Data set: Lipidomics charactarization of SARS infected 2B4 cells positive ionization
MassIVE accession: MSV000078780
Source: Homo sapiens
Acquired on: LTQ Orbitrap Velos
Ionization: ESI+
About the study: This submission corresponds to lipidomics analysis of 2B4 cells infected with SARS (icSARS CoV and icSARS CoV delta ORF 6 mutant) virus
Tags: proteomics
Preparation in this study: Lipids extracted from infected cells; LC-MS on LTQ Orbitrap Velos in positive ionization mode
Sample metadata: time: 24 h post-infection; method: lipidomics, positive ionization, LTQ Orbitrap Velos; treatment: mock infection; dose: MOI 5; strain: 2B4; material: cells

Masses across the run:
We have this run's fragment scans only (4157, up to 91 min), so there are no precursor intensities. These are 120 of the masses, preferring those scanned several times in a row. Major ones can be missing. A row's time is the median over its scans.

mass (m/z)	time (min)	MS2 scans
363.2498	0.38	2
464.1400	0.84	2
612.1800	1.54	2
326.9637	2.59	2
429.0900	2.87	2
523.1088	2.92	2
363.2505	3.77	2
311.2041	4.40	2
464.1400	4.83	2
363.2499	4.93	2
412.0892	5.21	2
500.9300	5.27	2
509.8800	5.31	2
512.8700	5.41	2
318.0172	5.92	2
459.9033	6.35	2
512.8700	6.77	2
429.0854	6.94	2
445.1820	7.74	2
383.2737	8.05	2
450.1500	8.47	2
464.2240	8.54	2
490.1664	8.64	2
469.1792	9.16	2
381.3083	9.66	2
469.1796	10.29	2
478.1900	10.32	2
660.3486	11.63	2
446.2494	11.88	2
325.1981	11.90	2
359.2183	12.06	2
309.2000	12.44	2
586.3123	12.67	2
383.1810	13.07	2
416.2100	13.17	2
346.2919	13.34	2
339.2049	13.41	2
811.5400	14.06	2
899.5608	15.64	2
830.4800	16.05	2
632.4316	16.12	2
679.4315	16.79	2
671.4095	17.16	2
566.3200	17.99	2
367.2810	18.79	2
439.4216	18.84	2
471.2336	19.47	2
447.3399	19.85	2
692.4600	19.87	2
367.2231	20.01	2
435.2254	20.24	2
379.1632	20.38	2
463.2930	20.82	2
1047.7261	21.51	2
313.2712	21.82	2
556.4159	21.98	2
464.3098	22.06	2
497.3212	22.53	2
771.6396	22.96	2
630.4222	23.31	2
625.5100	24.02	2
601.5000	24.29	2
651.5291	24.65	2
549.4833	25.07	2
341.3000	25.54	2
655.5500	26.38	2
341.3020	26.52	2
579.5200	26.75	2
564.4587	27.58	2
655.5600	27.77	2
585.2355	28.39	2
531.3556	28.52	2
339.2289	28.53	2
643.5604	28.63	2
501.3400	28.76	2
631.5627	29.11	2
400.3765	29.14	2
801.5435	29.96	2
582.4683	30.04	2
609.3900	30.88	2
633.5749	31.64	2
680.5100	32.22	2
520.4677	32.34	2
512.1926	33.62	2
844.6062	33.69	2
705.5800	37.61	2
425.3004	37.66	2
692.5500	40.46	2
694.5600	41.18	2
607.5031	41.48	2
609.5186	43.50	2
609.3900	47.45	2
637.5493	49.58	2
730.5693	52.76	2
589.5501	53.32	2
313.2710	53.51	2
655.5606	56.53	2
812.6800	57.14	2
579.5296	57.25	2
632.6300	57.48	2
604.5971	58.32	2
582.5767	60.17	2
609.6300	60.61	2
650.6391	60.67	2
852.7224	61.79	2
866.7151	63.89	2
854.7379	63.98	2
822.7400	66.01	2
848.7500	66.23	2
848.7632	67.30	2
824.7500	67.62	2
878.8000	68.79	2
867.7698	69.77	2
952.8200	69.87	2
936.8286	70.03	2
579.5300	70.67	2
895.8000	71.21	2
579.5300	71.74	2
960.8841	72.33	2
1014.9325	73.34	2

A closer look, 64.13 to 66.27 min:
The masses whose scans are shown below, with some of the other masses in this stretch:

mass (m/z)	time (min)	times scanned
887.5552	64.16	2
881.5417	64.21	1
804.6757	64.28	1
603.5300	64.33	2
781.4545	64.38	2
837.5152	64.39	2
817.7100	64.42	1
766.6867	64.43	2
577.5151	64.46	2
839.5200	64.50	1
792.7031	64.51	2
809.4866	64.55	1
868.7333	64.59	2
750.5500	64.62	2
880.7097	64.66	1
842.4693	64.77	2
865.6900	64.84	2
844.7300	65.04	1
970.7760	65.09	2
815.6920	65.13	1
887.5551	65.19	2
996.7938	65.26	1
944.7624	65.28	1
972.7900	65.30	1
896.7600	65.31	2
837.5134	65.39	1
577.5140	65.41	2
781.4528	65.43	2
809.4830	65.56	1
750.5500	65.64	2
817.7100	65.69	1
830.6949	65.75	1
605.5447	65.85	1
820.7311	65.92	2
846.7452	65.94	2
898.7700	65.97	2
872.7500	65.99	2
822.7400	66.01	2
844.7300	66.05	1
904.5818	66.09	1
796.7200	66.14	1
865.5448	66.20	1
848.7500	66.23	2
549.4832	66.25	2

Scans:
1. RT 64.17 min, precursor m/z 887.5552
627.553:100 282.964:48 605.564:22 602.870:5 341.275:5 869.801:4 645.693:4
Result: Probably PI 38:4, C47H83O13P, as [M+H]+. A better scan would help confirm this.
Peaks: 627.553 C38H75O6+

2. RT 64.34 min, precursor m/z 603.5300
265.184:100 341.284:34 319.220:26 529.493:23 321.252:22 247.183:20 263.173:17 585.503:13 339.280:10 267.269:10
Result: Tentative composition C39H71O4+.

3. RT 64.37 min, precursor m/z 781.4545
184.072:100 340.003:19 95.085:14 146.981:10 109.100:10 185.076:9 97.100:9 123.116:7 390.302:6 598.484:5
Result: Small ions: 123.116 C9H15+, 109.100 C8H13+, 97.100 C7H13+, 95.085 C7H11+.

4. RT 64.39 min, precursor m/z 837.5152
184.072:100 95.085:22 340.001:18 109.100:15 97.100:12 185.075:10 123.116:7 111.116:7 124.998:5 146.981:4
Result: Small ions: 123.116 C9H15+, 111.116 C8H15+, 109.100 C8H13+, 97.100 C7H13+, 95.085 C7H11+.

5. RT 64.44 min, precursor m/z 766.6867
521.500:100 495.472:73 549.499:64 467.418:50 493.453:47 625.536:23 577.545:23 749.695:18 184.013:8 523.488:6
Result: Tentative composition C47H92NO6+. A better scan would help confirm this.

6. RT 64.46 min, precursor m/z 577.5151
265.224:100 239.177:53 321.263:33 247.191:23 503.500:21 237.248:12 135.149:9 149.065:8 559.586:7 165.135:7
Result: Ion formula C37H69O4+; adduct and structure open. A better scan would help confirm this.

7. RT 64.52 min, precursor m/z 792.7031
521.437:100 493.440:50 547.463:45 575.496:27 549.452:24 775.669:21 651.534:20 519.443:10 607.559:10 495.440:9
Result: Tentative composition C49H94NO6+. A better scan would help confirm this. Some main peaks are unassigned, so the spectrum may be mixed.

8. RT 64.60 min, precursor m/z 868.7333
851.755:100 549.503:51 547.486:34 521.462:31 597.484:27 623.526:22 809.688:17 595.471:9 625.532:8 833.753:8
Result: Tentative composition C55H98NO6+.

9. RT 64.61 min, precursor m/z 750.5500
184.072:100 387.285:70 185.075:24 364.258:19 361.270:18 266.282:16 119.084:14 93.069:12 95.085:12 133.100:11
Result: Small ions: 133.100 C10H13+, 119.084 C9H11+, 95.085 C7H11+, 93.069 C7H9+.

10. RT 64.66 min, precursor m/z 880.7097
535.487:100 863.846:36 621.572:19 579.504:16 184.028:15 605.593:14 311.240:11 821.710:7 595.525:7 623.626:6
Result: Tentative composition C52H99NO7P+. A better scan would help confirm this.

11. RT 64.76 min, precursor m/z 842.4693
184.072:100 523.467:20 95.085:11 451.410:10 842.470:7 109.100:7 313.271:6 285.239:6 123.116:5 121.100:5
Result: Small ions: 123.116 C9H15+, 121.100 C9H13+, 109.100 C8H13+, 95.085 C7H11+.

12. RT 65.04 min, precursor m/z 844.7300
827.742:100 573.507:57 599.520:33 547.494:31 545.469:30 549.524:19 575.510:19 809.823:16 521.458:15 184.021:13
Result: Tentative composition C53H98NO6+. A better scan would help confirm this.

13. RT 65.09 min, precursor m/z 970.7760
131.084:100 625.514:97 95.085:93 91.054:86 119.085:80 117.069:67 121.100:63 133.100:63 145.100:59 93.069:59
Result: [M+NH4]+ of TG 60:11, C63H100O6 (rule-based lipid annotation).
Peaks: 91.054 C7H7+; 93.069 C7H9+; 95.085 C7H11+; 117.069 C9H9+; 119.085 C9H11+; 121.100 C9H13+; 131.084 C10H11+; 133.100 C10H13+; 145.100 C11H13+; 625.514 C41H69O4+

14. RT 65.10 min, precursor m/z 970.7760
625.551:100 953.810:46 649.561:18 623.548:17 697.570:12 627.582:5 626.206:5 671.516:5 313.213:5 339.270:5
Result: Tentative composition C63H104NO6+.
Peaks: 313.213 C21H29O2+; 623.548 C46H71+; 625.551 C42H73O3+; 627.582 C46H75+; 649.561 C40H75NO5+•; 697.570 C45H77O5+

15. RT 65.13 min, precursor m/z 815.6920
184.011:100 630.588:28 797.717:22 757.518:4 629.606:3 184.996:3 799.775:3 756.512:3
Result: Tentative composition C47H96N2O6P+. A better scan would help confirm this.

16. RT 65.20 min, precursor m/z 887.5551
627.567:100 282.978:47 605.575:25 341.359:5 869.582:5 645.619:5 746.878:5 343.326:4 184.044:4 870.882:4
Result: Ion C45H85NaO13P+, likely [M+Na]+ of C45H85O13P; structure open. Class: Glycerophospholipids. A better scan would help confirm this.
Peaks: 627.567 C42H75O3+

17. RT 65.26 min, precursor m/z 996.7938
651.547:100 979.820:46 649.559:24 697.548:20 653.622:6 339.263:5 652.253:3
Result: Tentative composition C65H106NO6+. Class: Glycerolipids.
Peaks: 649.559 C40H75NO5+•; 651.547 C47H71O+; 697.548 C48H73O3+

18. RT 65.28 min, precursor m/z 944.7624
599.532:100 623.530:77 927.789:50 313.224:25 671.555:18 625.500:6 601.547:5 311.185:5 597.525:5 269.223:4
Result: Ion formula C61H102NO6+; adduct and structure open. A better scan would help confirm this.

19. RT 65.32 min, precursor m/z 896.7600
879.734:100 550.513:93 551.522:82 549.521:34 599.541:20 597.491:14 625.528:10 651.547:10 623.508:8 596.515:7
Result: Tentative composition C57H102NO6+. A better scan would help confirm this.
Peaks: 549.521 C36H69O3+; 879.734 C57H99O6+ (NH3 lost)

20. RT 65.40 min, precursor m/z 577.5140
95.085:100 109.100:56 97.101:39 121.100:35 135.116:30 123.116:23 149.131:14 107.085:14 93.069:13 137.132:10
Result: Ion C37H69O4+, likely [M+H-H2O]+ of C37H70O5; structure open.
Peaks: 93.069 C7H9+; 95.085 C7H11+; 97.101 C7H13+; 107.085 C8H11+; 109.100 C8H13+; 121.100 C9H13+; 123.116 C9H15+; 135.116 C10H15+; 137.132 C10H17+; 149.131 C11H17+

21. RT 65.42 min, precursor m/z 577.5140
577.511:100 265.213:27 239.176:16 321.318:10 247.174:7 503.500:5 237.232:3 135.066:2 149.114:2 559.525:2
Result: Tentative composition C37H69O4+. A better scan would help confirm this.

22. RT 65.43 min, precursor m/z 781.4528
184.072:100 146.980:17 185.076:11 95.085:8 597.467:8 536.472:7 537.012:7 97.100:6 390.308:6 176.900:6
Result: Small ions: 97.100 C7H13+, 95.085 C7H11+.

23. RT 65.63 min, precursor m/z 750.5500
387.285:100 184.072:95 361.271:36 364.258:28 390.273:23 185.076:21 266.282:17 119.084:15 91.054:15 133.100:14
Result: Small ions: 133.100 C10H13+, 119.084 C9H11+, 91.054 C7H7+.

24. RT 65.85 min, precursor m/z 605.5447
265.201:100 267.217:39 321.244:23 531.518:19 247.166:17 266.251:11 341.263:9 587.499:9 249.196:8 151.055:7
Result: Tentative composition C39H73O4+. A better scan would help confirm this.

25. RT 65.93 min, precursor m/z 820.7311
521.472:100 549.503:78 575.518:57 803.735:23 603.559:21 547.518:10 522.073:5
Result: Ion formula C51H98NO6+; adduct and structure open. A better scan would help confirm this. Some main peaks are unassigned, so the spectrum may be mixed.

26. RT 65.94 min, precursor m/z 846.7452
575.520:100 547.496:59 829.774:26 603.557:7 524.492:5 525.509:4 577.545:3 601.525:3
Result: Tentative composition C53H100NO6+.
Peaks: 575.520 C34H71O6+

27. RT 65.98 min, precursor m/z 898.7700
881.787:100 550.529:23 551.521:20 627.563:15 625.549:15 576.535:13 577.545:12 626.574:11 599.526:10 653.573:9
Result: Tentative composition C57H102NO6+. What was isolated is the M+2 isotope of that ion.

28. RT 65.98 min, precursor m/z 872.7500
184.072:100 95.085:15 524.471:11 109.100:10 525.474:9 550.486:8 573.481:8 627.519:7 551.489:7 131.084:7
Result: Small ions: 131.084 C10H11+, 109.100 C8H13+, 95.085 C7H11+.

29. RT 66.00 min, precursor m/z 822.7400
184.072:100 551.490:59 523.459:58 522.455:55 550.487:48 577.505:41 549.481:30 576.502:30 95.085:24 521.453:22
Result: Small ions: 95.085 C7H11+.

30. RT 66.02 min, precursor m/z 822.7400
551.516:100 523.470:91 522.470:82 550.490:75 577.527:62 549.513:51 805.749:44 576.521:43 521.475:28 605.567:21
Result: Tentative composition C51H98NO6+. What was isolated is the M+2 isotope of that ion.

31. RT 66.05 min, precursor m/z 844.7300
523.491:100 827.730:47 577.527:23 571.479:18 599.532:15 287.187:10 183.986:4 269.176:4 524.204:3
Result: Tentative composition C53H98NO6+.
Peaks: 827.730 C53H97NO5+•

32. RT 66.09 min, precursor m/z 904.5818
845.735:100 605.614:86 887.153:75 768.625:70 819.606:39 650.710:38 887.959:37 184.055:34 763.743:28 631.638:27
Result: Tentative composition C47H87NO13P+.

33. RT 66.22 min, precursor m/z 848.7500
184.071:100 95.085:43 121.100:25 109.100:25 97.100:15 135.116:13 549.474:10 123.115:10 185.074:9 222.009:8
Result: Small ions: 135.116 C10H15+, 123.115 C9H15+, 121.100 C9H13+, 109.100 C8H13+, 97.100 C7H13+, 95.085 C7H11+.

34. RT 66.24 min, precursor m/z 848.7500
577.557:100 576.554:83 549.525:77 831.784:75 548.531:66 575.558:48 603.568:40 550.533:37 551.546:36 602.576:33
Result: Tentative composition C53H100NO6+. What was isolated is the M+2 isotope of that ion.

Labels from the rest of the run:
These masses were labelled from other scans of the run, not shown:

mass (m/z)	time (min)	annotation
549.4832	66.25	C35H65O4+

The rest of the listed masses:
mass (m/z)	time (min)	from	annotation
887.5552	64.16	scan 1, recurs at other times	likely PI 38:4, C47H83O13P [M+H]+ (perhaps background, or a peak's tail)
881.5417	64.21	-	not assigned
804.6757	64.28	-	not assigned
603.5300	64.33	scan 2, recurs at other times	tentatively C39H71O4+ (perhaps background, or a peak's tail)
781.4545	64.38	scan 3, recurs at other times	not assigned (perhaps background, or a peak's tail)
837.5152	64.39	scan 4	not assigned
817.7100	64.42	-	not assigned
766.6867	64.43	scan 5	tentatively C47H92NO6+
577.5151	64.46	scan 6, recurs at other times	probably C37H69O4+ (perhaps background, or a peak's tail)
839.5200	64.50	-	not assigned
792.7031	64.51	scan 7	tentatively C49H94NO6+ (the spectrum may be mixed)
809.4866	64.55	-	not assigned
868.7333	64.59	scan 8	tentatively C55H98NO6+
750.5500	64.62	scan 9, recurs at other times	not assigned (perhaps background, or a peak's tail)
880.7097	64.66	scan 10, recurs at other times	tentatively C52H99NO7P+ (perhaps background, or a peak's tail)
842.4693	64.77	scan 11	not assigned
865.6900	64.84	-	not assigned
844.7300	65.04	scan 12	tentatively C53H98NO6+
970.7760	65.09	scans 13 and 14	TG 60:11, C63H100O6 [M+NH4]+
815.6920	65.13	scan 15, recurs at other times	tentatively C47H96N2O6P+ (perhaps background, or a peak's tail)
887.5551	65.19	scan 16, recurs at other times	probably C45H85O13P [M+Na]+ (perhaps background, or a peak's tail)
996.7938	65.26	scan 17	tentatively C65H106NO6+
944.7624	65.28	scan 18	probably C61H102NO6+
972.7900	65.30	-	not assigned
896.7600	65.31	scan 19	tentatively C57H102NO6+
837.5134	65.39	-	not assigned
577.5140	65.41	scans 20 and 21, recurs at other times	probably C37H70O5 [M+H-H2O]+ (perhaps background, or a peak's tail)
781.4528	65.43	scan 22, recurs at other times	not assigned (perhaps background, or a peak's tail)
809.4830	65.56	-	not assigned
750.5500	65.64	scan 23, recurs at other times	not assigned (perhaps background, or a peak's tail)
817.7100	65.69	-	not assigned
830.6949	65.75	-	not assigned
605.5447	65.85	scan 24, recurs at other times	tentatively C39H73O4+ (perhaps background, or a peak's tail)
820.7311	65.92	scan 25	probably C51H98NO6+ (the spectrum may be mixed)
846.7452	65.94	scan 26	tentatively C53H100NO6+
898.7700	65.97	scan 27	perhaps an isotope peak of C57H102NO6+
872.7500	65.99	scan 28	not assigned
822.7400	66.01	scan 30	perhaps an isotope peak of C51H98NO6+
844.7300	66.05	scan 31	tentatively C53H98NO6+
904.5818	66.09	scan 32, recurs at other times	tentatively C47H87NO13P+ (perhaps background, or a peak's tail)
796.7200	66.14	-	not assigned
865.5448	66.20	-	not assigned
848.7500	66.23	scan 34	perhaps an isotope peak of C53H100NO6+